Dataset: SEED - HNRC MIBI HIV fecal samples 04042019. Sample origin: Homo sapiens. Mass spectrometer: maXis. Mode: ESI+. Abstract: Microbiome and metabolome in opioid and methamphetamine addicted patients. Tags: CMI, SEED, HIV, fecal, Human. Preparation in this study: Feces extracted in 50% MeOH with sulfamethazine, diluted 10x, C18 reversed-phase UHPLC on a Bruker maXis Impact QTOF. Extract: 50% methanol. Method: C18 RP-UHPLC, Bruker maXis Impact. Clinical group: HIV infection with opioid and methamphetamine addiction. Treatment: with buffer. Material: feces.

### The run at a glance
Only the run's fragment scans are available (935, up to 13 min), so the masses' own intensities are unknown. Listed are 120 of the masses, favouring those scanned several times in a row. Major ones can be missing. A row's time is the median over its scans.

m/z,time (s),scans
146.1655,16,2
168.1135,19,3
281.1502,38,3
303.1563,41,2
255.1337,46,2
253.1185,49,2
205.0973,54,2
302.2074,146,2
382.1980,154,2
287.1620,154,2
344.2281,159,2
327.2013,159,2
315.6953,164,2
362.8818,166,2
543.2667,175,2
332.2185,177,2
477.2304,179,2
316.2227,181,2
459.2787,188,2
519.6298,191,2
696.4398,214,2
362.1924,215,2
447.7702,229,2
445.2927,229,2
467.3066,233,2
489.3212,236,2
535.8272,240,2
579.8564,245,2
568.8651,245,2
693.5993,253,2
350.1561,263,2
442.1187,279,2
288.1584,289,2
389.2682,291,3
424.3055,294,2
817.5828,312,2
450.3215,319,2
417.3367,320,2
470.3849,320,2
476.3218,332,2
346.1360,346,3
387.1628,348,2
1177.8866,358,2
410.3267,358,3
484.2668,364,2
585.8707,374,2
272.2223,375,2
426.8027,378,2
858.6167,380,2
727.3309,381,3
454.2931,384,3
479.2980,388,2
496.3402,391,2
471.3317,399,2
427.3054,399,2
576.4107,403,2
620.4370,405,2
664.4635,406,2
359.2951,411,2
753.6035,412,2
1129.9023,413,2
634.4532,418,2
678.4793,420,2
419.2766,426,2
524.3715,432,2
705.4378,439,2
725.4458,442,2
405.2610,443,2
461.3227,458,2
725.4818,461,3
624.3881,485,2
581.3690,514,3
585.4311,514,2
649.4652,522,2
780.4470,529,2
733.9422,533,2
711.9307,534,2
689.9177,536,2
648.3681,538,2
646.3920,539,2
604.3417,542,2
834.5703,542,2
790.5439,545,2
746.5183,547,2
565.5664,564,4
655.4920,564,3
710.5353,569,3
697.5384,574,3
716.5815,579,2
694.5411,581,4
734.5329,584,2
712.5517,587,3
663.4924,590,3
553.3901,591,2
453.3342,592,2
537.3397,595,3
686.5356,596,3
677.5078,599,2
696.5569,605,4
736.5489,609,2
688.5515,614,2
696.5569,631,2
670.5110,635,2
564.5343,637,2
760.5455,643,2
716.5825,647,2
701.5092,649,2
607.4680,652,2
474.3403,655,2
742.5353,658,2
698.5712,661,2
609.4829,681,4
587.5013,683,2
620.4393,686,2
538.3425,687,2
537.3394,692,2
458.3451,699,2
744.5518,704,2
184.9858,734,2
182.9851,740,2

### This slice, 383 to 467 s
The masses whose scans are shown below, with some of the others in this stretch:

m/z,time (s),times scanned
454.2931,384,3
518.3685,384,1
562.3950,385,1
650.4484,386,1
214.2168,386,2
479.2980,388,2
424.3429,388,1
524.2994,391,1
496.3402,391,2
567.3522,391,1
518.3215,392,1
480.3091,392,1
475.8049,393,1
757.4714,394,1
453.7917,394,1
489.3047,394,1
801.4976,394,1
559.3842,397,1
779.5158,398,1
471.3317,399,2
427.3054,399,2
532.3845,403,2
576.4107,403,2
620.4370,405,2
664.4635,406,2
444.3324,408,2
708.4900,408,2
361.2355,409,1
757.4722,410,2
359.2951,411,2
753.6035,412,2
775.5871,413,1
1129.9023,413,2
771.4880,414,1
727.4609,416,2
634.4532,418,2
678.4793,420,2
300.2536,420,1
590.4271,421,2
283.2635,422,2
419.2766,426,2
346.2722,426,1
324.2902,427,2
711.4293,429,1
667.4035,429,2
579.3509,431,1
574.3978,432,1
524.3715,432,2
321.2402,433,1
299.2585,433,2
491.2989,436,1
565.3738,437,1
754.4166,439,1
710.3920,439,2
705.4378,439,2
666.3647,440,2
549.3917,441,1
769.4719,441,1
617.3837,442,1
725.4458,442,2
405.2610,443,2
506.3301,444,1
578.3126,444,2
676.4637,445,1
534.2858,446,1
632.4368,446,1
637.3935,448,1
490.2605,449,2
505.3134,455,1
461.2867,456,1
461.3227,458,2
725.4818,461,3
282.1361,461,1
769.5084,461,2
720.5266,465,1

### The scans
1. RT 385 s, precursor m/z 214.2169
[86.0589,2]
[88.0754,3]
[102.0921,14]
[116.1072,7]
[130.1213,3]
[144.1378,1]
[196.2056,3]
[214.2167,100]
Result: C13H28NO+; most likely C13H27NO as [M+H]+. No structure assigned. Confidence 0.99. Likely class: Fatty Acyls.
Peak assignments: 88.0754: C4H10NO+; 102.0921: C5H12NO+; 116.1072: C6H14NO+ loss of C7H14; 144.1378: C8H18NO+ loss of C5H10; 196.2056: C13H26N+ loss of H2O; 214.2167: C13H28NO+ precursor
Possible structures for C13H27NO [M+H]+ (probability): N-methyldodecanamide, CCCCCCCCCCCC(=O)NC, p=0.13; Tridecanamide, CCCCCCCCCCCCC(N)=O, p=0.06; other, p=0.81

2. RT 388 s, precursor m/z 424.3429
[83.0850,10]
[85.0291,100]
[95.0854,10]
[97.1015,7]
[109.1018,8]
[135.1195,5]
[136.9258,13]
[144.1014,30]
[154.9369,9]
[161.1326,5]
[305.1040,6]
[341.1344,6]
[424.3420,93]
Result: Ion formula C25H46NO4+; adduct and structure open. Confidence 1.00. Likely class: Fatty Acyls.
Peak assignments: 83.0850: C6H11+; 85.0291: C4H5O2+; 95.0854: C7H11+; 97.1015: C7H13+; 109.1018: C8H13+; 144.1014: C7H14NO2+; 161.1326: C12H17+; 424.3420: C25H46NO4+ precursor

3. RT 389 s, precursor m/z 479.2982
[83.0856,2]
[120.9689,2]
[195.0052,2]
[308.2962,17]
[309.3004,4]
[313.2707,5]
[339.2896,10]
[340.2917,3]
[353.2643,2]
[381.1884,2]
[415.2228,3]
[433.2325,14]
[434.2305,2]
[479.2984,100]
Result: Ion formula C25H44NaO7+; adduct and structure open. This ion alone may not settle the call.

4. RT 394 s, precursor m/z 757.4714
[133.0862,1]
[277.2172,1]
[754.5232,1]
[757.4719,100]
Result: C38H70NaO13+; most likely C38H70O13 as [M+Na]+. No structure assigned. This ion alone may not settle the call. Confidence 0.93.
Peak assignments: 133.0862: C6H13O3+; 277.2172: C18H29O2+; 757.4719: C38H70NaO13+ precursor

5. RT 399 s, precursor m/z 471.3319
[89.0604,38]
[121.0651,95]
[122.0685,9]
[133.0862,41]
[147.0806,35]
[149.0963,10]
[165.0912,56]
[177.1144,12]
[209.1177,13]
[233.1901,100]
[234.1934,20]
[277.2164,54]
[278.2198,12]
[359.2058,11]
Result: [M+H]+ of C26H46O7; best candidate, uncertain: CC(C)(C)CC(C)(C)c1ccc(OCCOCCOCCOCCOCCOCCO)cc1. Confidence 0.64.
Peak assignments: 121.0651: C8H9O+; 147.0806: C10H11O+; 149.0963: C10H13O+; 165.0912: C10H13O2+; 209.1177: C12H17O3+; 233.1901: C16H25O+; 277.2164: C18H29O2+; 359.2058: C18H31O7+
Possible structures for C26H46O7 [M+H]+ (probability): CC(C)(C)CC(C)(C)c1ccc(OCCOCCOCCOCCOCCOCCO)cc1, p=0.64; other, p=0.36

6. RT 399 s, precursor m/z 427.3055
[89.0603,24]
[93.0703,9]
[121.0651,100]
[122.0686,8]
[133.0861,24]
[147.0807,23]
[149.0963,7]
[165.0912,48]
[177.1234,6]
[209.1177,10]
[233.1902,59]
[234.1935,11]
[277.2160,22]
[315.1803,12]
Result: Likely CC(C)(C)CC(C)(C)c1ccc(OCCOCCOCCOCCOCCO)cc1 (C24H42O6, [M+H]+). Confidence 0.72. Likely class: Benzene and substituted derivatives.
Peak assignments: 93.0703: C7H9+; 121.0651: C8H9O+; 147.0807: C10H11O+; 149.0963: C10H13O+; 165.0912: C10H13O2+; 209.1177: C12H17O3+; 233.1902: C16H25O+ (piece *CCOc1ccc(C(C)(C)CC(C)(C)C)cc1); 277.2160: C18H29O2+ (piece *CCOCCOc1ccc(C(C)(C)CC(C)(C)C)cc1); 315.1803: C16H27O6+ (piece *c1ccc(OCCOCCOCCOCCOCCO)cc1)
Possible structures for C24H42O6 [M+H]+ (probability): CC(C)(C)CC(C)(C)c1ccc(OCCOCCOCCOCCOCCO)cc1, p=0.72; CCCCCC(C)(C)c1ccc(OCCOCCOCCOCCOCCO)cc1, p=0.03; other, p=0.25

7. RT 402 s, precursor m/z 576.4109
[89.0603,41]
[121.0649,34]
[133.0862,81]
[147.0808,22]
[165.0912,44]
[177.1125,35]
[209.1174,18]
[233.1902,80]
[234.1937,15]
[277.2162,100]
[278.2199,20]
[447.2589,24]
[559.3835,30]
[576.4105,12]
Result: [M+NH4]+ of C30H54O9; best candidate, uncertain: Anapoe-X-114, CC(C)(C)CC(C)(C)c1ccc(OCCOCCOCCOCCOCCOCCOCCOCCO)cc1. Confidence 0.59. Likely class: Benzene and substituted derivatives.
Peak assignments: 89.0603: C4H9O2+; 121.0649: C8H9O+; 133.0862: C6H13O3+; 147.0808: C10H11O+; 165.0912: C10H13O2+; 177.1125: C8H17O4+; 209.1174: C12H17O3+; 233.1902: C16H25O+; 277.2162: C18H29O2+; 447.2589: C22H39O9+; 559.3835: C30H55O9+ loss of NH3; 576.4105: C30H58NO9+ precursor
Possible structures for C30H54O9 [M+NH4]+ (probability): Anapoe-X-114, CC(C)(C)CC(C)(C)c1ccc(OCCOCCOCCOCCOCCOCCOCCOCCO)cc1, p=0.59; other, p=0.41

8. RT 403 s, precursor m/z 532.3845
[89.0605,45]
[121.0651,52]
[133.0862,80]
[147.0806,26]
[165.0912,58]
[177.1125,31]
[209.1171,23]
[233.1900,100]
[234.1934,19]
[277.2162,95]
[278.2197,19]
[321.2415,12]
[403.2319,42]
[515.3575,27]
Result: Likely CC(C)(C)CC(C)(C)c1ccc(OCCOCCOCCOCCOCCOCCOCCO)cc1 (C28H50O8, [M+NH4]+). Confidence 0.76. Likely class: Benzene and substituted derivatives.
Peak assignments: 121.0651: C8H9O+; 147.0806: C10H11O+; 165.0912: C10H13O2+; 209.1171: C12H17O3+; 233.1900: C16H25O+ (piece *CCOc1ccc(C(C)(C)CC(C)(C)C)cc1); 277.2162: C18H29O2+ (piece *CCOCCOc1ccc(C(C)(C)CC(C)(C)C)cc1); 403.2319: C20H35O8+ (piece *c1ccc(OCCOCCOCCOCCOCCOCCOCCO)cc1); 515.3575: C28H51O8+ loss of NH3
Possible structures for C28H50O8 [M+NH4]+ (probability): CC(C)(C)CC(C)(C)c1ccc(OCCOCCOCCOCCOCCOCCOCCO)cc1, p=0.76; other, p=0.24

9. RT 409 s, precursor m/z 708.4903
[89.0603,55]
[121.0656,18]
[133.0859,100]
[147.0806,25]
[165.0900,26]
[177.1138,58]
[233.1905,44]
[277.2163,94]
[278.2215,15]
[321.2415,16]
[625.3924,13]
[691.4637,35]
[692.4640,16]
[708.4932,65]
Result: [M+NH4]+ of C36H66O12; best candidate, uncertain: Octoxynol-11, CC(C)(C)CC(C)(C)c1ccc(OCCOCCOCCOCCOCCOCCOCCOCCOCCOCCOCCO)cc1. Confidence 0.55.
Peak assignments: 89.0603: C4H9O2+; 121.0656: C8H9O+; 133.0859: C6H13O3+; 147.0806: C10H11O+; 233.1905: C16H25O+; 277.2163: C18H29O2+; 691.4637: C36H67O12+ loss of NH3; 708.4932: C36H70NO12+ precursor
Possible structures for C36H66O12 [M+NH4]+ (probability): Octoxynol-11, CC(C)(C)CC(C)(C)c1ccc(OCCOCCOCCOCCOCCOCCOCCOCCOCCOCCOCCO)cc1, p=0.55; CCCCCCCCc1ccc(OCCOCCOCCOCCOCCOCCOCCOCCOCCOCCOCCO)cc1, p=0.08; other, p=0.37

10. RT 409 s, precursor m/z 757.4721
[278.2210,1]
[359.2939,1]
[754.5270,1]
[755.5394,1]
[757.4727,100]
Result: C38H70NaO13+; most likely C38H70O13 as [M+Na]+. No structure assigned. This ion alone may not settle the call. Confidence 0.86.
Peak assignments: 359.2939: C24H39O2+; 757.4727: C38H70NaO13+ precursor

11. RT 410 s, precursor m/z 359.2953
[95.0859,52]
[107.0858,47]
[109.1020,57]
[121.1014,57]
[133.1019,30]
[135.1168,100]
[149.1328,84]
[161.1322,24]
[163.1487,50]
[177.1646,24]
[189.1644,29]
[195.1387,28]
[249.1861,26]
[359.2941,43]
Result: [M+H-H2O]+ of C24H40O3; best candidate, uncertain: Lithocholic acid, CC(CCC(=O)O)C1CCC2C3CCC4CC(O)CCC4(C)C3CCC12C. Confidence 0.60. Likely class: Steroids and steroid derivatives.
Peak assignments: 95.0859: C7H11+; 107.0858: C8H11+; 109.1020: C8H13+; 121.1014: C9H13+; 133.1019: C10H13+; 135.1168: C10H15+; 149.1328: C11H17+; 161.1322: C12H17+; 163.1487: C12H19+; 177.1646: C13H21+; 189.1644: C14H21+; 195.1387: C12H19O2+; 249.1861: C16H25O2+; 359.2941: C24H39O2+ precursor
Possible structures for C24H40O3 [M+H-H2O]+ (probability): Lithocholic acid, CC(CCC(=O)O)C1CCC2C3CCC4CC(O)CCC4(C)C3CCC12C, p=0.60; CC(CCC(=O)O)C1CCC2C3CCC4CCCC(O)C4(C)C3CCC12C, p=0.04; 7alpha-Hydroxy-5beta-cholan-24-oic Acid, CC(CCC(=O)O)C1CCC2C3C(O)CC4CCCCC4(C)C3CCC12C, p=0.03; other, p=0.33

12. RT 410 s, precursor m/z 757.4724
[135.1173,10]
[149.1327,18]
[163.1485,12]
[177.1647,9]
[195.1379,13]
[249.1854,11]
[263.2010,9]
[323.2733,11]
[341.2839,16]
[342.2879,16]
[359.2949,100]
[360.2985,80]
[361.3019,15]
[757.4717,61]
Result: C38H70NaO13+; most likely C38H70O13 as [M+Na]+. No structure assigned. This ion alone may not settle the call. Confidence 0.75.
Peak assignments: 135.1173: C10H15+; 149.1327: C11H17+; 163.1485: C12H19+; 177.1647: C13H21+; 195.1379: C12H19O2+; 249.1854: C16H25O2+; 263.2010: C17H27O2+; 323.2733: C24H35+; 341.2839: C24H37O+; 359.2949: C24H39O2+; 757.4717: C38H70NaO13+ precursor

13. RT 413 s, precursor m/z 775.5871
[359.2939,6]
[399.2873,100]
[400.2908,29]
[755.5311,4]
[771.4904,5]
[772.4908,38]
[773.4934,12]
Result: Comes out with scan 11, and the two masses fit one molecule, C24H40O3, as [M+H-H2O]+ there and [2M+Na]+ here. That would make the ion C48H80NaO6+.
Peak assignments: 359.2939: C24H39O2+; 399.2873: C24H40NaO3+

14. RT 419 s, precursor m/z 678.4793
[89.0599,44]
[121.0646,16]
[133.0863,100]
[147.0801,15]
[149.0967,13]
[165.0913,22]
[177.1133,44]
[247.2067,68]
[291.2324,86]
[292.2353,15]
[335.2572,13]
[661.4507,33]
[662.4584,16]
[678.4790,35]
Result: [M+NH4]+ of C35H64O11; a weak lead is CCCCCCCCCc1ccc(OCCOCCOCCOCCOCCOCCOCCOCCOCCOCCO)cc1 or something close to it. Confidence 0.51.
Peak assignments: 89.0599: C4H9O2+; 121.0646: C8H9O+; 133.0863: C6H13O3+; 147.0801: C10H11O+; 149.0967: C10H13O+; 165.0913: C10H13O2+; 177.1133: C8H17O4+; 247.2067: C17H27O+; 291.2324: C19H31O2+; 678.4790: C35H68NO11+ precursor
Possible structures for C35H64O11 [M+NH4]+ (probability): CCCCCCCCCc1ccc(OCCOCCOCCOCCOCCOCCOCCOCCOCCOCCO)cc1, p=0.27; CCCCCCC(C)(C)c1ccc(OCCOCCOCCOCCOCCOCCOCCOCCOCCOCCO)cc1, p=0.16; CC(C)CC(C)CC(C)c1ccc(OCCOCCOCCOCCOCCOCCOCCOCCOCCOCCO)cc1, p=0.04; other, p=0.53

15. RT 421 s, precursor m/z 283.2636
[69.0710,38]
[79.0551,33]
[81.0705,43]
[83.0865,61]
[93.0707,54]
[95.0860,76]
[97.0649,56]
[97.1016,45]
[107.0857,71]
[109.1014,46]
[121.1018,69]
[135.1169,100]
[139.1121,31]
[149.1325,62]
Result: C18H35O2+; most likely C18H34O2 as [M+H]+. No structure assigned. Confidence 0.86. Likely class: Fatty Acyls.
Peak assignments: 79.0551: C6H7+; 81.0705: C6H9+; 83.0865: C6H11+; 93.0707: C7H9+; 95.0860: C7H11+; 97.0649: C6H9O+; 97.1016: C7H13+; 107.0857: C8H11+; 109.1014: C8H13+; 121.1018: C9H13+; 135.1169: C10H15+; 139.1121: C9H15O+; 149.1325: C11H17+

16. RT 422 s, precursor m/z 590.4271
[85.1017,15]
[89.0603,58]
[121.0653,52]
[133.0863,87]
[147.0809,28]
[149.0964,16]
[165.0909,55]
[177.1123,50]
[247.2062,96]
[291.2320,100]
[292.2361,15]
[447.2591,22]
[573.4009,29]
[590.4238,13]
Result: [M+NH4]+ of C31H56O9; a weak lead is CCCCCCCCCc1ccc(OCCOCCOCCOCCOCCOCCOCCOCCO)cc1 or something close to it. Confidence 0.52. Likely class: Phenol ethers.
Peak assignments: 85.1017: C6H13+; 121.0653: C8H9O+; 147.0809: C10H11O+; 149.0964: C10H13O+; 165.0909: C10H13O2+; 247.2062: C17H27O+; 291.2320: C19H31O2+; 447.2591: C22H39O9+; 573.4009: C31H57O9+ loss of NH3; 590.4238: C31H60NO9+ precursor
Possible structures for C31H56O9 [M+NH4]+ (probability): CCCCCCCCCc1ccc(OCCOCCOCCOCCOCCOCCOCCOCCO)cc1, p=0.30; CCCCCCC(C)(C)c1ccc(OCCOCCOCCOCCOCCOCCOCCOCCO)cc1, p=0.20; other, p=0.50

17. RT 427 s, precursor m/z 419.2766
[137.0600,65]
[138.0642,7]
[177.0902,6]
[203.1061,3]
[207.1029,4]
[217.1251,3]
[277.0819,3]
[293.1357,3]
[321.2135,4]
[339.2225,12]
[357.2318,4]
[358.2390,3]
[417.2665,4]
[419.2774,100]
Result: C23H40NaO5+; most likely C23H40O5 as [M+Na]+. No structure assigned. This ion alone may not settle the call. Confidence 0.90.
Peak assignments: 137.0600: C8H9O2+; 203.1061: C13H15O2+; 293.1357: C14H22NaO5+; 419.2774: C23H40NaO5+ precursor

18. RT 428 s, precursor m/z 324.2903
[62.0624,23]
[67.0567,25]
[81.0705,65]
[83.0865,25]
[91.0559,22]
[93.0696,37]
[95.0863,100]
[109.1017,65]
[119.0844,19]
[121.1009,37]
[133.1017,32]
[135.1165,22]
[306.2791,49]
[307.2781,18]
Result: C20H38NO2+; most likely C20H37NO2 as [M+H]+. No structure assigned. Confidence 0.97.
Peak assignments: 81.0705: C6H9+; 83.0865: C6H11+; 93.0696: C7H9+; 95.0863: C7H11+; 109.1017: C8H13+; 121.1009: C9H13+; 133.1017: C10H13+; 135.1165: C10H15+; 306.2791: C20H36NO+ loss of H2O

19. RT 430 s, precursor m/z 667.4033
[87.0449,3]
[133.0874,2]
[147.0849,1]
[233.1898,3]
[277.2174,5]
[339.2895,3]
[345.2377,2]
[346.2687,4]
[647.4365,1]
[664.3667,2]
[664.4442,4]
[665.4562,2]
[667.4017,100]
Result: Ion formula C34H60NaO11+; adduct and structure open. This ion alone may not settle the call.

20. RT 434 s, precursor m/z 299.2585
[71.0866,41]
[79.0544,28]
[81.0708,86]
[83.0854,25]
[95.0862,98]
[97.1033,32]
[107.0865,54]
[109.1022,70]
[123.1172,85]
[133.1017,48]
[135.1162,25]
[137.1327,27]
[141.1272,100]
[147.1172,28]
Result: [M+H]+ of C18H34O3; best candidate, uncertain: 10-Oxooctadecanoic acid, CCCCCCCCC(=O)CCCCCCCCC(=O)O. Confidence 0.65.
Peak assignments: 79.0544: C6H7+; 81.0708: C6H9+; 83.0854: C6H11+; 95.0862: C7H11+; 107.0865: C8H11+; 109.1022: C8H13+; 123.1172: C9H15+; 133.1017: C10H13+; 135.1162: C10H15+; 137.1327: C10H17+; 141.1272: C9H17O+; 147.1172: C11H15+
Possible structures for C18H34O3 [M+H]+ (probability): 10-Oxooctadecanoic acid, CCCCCCCCC(=O)CCCCCCCCC(=O)O, p=0.65; other, p=0.35

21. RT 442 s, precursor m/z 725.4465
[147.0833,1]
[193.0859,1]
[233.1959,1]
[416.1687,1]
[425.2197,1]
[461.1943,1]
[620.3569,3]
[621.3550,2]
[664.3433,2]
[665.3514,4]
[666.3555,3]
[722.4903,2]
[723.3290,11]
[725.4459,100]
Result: Ion formula probably C37H66NaO12+. This ion alone may not settle the call.

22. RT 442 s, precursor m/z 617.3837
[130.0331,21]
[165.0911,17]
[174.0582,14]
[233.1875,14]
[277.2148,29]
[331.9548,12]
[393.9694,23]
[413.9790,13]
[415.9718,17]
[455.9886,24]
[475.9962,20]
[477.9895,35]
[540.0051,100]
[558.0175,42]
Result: No confident match or formula.

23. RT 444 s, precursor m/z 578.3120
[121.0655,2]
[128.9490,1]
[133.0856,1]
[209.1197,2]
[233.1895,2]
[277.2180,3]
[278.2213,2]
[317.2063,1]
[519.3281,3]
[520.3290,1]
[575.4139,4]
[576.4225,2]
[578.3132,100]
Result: Ion formula probably C29H49NNaO7S+. This ion alone may not settle the call. Confidence 0.74.
Peak assignments: 121.0655: C8H9O+; 209.1197: C15H15N+•; 233.1895: C16H25O+; 519.3281: C28H48NaO7+ loss of CHNS; 578.3132: C29H49NNaO7S+ precursor

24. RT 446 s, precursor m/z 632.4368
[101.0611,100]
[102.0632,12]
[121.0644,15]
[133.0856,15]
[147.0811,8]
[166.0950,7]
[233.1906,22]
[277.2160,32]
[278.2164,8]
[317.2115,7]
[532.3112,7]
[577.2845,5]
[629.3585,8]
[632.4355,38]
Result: Ion formula C33H62NO10+; adduct and structure open.

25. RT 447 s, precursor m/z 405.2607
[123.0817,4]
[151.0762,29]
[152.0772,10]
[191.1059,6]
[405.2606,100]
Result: Ion formula probably C22H38NaO5+. A better scan would help confirm this. Confidence 0.68.
Peak assignments: 151.0762: C9H11O2+; 405.2606: C22H38NaO5+ precursor
Possible structures for C22H38O5 [M+Na]+ (probability): misoprostol, CCCCC(C)(O)CC=CC1C(O)CC(=O)C1CCCCCCC(=O)OC, p=0.17; 4-(12-hydroxyoctadec-9-enoxy)-4-oxobut-2-enoic acid, CCCCCCC(O)CC=CCCCCCCCCOC(=O)C=CC(=O)O, p=0.03; other, p=0.80

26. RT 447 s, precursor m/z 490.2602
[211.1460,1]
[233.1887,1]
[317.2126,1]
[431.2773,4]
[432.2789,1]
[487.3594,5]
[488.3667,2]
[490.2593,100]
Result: Ion formula probably C25H41NNaO5S+. This ion alone may not settle the call.

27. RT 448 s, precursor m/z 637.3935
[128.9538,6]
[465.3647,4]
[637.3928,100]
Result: Ion formula C33H58NaO10+; adduct and structure open. This ion alone may not settle the call.

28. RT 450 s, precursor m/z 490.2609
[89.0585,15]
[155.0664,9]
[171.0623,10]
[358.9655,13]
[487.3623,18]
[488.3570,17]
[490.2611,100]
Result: Ion formula probably C25H41NNaO5S+. This ion alone may not settle the call.

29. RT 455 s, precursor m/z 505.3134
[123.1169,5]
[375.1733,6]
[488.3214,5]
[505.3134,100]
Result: Ion formula probably C27H46NaO7+. This ion alone may not settle the call.

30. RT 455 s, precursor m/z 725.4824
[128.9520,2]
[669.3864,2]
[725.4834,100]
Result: Ion formula probably C38H70NaO11+. This ion alone may not settle the call.

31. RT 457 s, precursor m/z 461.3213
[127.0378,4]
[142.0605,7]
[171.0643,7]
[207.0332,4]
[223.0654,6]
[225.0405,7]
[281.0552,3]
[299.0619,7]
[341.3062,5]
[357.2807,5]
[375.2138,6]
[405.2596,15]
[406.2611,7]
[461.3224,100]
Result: Mass differences fit C4H8 to 405.2596.

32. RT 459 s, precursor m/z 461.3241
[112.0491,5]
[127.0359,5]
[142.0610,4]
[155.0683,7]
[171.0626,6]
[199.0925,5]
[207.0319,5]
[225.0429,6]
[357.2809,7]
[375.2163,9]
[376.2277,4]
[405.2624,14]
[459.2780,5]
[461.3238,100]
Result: Ion formula C26H46NaO5+; adduct and structure open. A better scan would help confirm this.

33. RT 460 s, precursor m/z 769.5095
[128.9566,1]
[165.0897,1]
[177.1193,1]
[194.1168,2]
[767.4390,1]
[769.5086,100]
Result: Ion formula probably C40H74NaO12+. This ion alone may not settle the call.

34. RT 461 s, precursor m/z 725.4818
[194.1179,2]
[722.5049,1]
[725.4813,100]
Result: Ion formula C38H70NaO11+; adduct and structure open. This ion alone may not settle the call.

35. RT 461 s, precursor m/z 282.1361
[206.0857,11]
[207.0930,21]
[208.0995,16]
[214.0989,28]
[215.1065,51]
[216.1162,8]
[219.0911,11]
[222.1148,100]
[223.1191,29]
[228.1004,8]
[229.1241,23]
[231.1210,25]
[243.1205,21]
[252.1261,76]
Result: Mass differences fit CH2O to 252.1261, C2H4O2 to 222.1148.

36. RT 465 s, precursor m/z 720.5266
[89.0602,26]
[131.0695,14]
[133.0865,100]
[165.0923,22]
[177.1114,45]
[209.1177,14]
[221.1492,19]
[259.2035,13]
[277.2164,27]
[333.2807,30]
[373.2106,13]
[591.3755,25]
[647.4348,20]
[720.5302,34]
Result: C38H74NO11+; most likely C38H70O11 as [M+NH4]+. No structure assigned. Confidence 0.92. Likely class: Benzene and substituted derivatives.
Peak assignments: 131.0695: C6H11O3+; 209.1177: C12H17O3+; 277.2164: C18H29O2+; 373.2106: C18H31NO7+•; 591.3755: C30H55O11+; 720.5302: C38H74NO11+ precursor

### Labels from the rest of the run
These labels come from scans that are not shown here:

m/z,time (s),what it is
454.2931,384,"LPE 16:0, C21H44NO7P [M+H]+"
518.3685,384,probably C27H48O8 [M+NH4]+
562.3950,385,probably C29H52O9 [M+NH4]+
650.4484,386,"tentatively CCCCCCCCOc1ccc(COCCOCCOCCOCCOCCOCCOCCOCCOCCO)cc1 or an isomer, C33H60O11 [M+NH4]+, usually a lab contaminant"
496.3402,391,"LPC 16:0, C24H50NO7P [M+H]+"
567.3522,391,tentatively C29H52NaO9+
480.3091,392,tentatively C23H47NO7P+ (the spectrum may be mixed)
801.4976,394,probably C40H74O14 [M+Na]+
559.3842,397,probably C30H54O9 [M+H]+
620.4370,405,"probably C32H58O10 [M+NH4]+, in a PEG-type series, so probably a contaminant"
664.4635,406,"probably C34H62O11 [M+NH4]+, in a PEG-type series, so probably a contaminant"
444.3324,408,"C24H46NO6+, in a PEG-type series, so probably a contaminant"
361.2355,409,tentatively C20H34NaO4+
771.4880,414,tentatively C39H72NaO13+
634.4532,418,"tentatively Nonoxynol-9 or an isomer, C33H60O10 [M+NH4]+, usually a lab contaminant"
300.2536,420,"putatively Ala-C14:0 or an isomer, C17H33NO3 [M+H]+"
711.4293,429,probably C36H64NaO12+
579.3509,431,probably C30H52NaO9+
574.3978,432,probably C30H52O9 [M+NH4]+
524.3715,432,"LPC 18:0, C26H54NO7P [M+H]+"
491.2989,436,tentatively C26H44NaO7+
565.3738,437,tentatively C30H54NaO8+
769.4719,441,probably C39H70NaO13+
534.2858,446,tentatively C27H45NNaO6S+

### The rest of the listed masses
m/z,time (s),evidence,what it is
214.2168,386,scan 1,probably C13H27NO [M+H]+
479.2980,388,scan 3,probably C25H44NaO7+
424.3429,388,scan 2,C25H46NO4+
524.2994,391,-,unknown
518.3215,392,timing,probably [M+Na]+ of the molecule that gives 496.3402 (LPC 16:0)
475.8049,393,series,"probably an ethoxylated polymer, one of a series 44.026 Da apart in neutral mass"
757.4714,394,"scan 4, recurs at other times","probably C38H70O13 [M+Na]+ (perhaps background, or a peak's tail)"
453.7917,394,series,"probably an ethoxylated polymer, one of a series 44.026 Da apart in neutral mass"
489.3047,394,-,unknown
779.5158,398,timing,probably [M+H]+ of the molecule that gives 801.4976 (C40H74O14)
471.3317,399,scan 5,"tentatively CC(C)(C)CC(C)(C)c1ccc(OCCOCCOCCOCCOCCOCCO)cc1, C26H46O7 [M+H]+, usually a lab contaminant"
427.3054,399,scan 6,"likely CC(C)(C)CC(C)(C)c1ccc(OCCOCCOCCOCCOCCO)cc1, C24H42O6 [M+H]+, usually a lab contaminant"
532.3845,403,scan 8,"likely CC(C)(C)CC(C)(C)c1ccc(OCCOCCOCCOCCOCCOCCOCCO)cc1, C28H50O8 [M+NH4]+, usually a lab contaminant"
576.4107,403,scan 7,"tentatively Anapoe-X-114, C30H54O9 [M+NH4]+, usually a lab contaminant"
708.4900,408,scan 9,"tentatively Octoxynol-11, C36H66O12 [M+NH4]+, usually a lab contaminant"
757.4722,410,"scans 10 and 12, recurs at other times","probably C38H70O13 [M+Na]+ (perhaps background, or a peak's tail)"
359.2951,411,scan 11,"tentatively Lithocholic acid, C24H40O3 [M+H-H2O]+"
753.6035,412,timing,probably [2M+H]+ of the molecule that gives 359.2951 (tentatively Lithocholic acid)
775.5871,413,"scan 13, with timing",probably [2M+Na]+ of the molecule that gives 359.2951 (tentatively Lithocholic acid)
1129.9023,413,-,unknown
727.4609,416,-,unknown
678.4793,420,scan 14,"tentatively CCCCCCCCCc1ccc(OCCOCCOCCOCCOCCOCCOCCOCCOCCOCCO)cc1 or an isomer, C35H64O11 [M+NH4]+, usually a lab contaminant"
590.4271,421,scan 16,"tentatively CCCCCCCCCc1ccc(OCCOCCOCCOCCOCCOCCOCCOCCO)cc1 or an isomer, C31H56O9 [M+NH4]+, usually a lab contaminant"
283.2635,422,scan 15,probably C18H34O2 [M+H]+
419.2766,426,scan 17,probably C23H40O5 [M+Na]+
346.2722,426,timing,probably [M+Na]+ of the molecule that gives 324.2902 (C20H37NO2)
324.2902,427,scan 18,probably C20H37NO2 [M+H]+
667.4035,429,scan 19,probably C34H60NaO11+
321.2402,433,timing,probably [M+Na]+ of the molecule that gives 299.2585 (tentatively 10-Oxooctadecanoic acid)
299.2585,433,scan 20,"tentatively 10-Oxooctadecanoic acid, C18H34O3 [M+H]+"
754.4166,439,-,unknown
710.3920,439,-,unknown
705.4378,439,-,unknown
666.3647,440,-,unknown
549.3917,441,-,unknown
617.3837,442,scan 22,unknown
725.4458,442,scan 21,tentatively C37H66NaO12+
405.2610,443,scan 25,tentatively C22H38NaO5+
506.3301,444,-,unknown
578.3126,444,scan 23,tentatively C29H49NNaO7S+
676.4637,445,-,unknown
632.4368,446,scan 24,probably C33H62NO10+
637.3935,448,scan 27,probably C33H58NaO10+
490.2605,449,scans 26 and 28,tentatively C25H41NNaO5S+
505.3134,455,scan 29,tentatively C27H46NaO7+
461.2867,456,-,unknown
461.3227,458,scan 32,probably C26H46NaO5+
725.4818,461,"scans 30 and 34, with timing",probably [M+Na]+ of the molecule that gives 720.5266 (C38H70O11)
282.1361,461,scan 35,unknown
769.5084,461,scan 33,tentatively C40H74NaO12+
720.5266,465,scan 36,probably C38H70O11 [M+NH4]+

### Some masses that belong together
- At 391 s, 2 masses probably come from one molecule, LPC 16:0 (C24H50NO7P): 496.3402 [M+H]+ and 518.3215 [M+Na]+.
- At 394 s, 2 masses probably come from one molecule, C40H74O14: 801.4976 [M+Na]+ and 779.5158 [M+H]+.
- At 411 s, 3 masses probably come from one molecule, tentatively Lithocholic acid (C24H40O3): 359.2951 [M+H-H2O]+, 753.6035 [2M+H]+ and 775.5871 [2M+Na]+.
- At 427 s, 2 masses probably come from one molecule, C20H37NO2: 324.2902 [M+H]+ and 346.2722 [M+Na]+.
- At 433 s, 2 masses probably come from one molecule, tentatively 10-Oxooctadecanoic acid (C18H34O3): 299.2585 [M+H]+ and 321.2402 [M+Na]+.
- At 465 s, 2 masses probably come from one molecule, C38H70O11: 720.5266 [M+NH4]+ and 725.4818 [M+Na]+.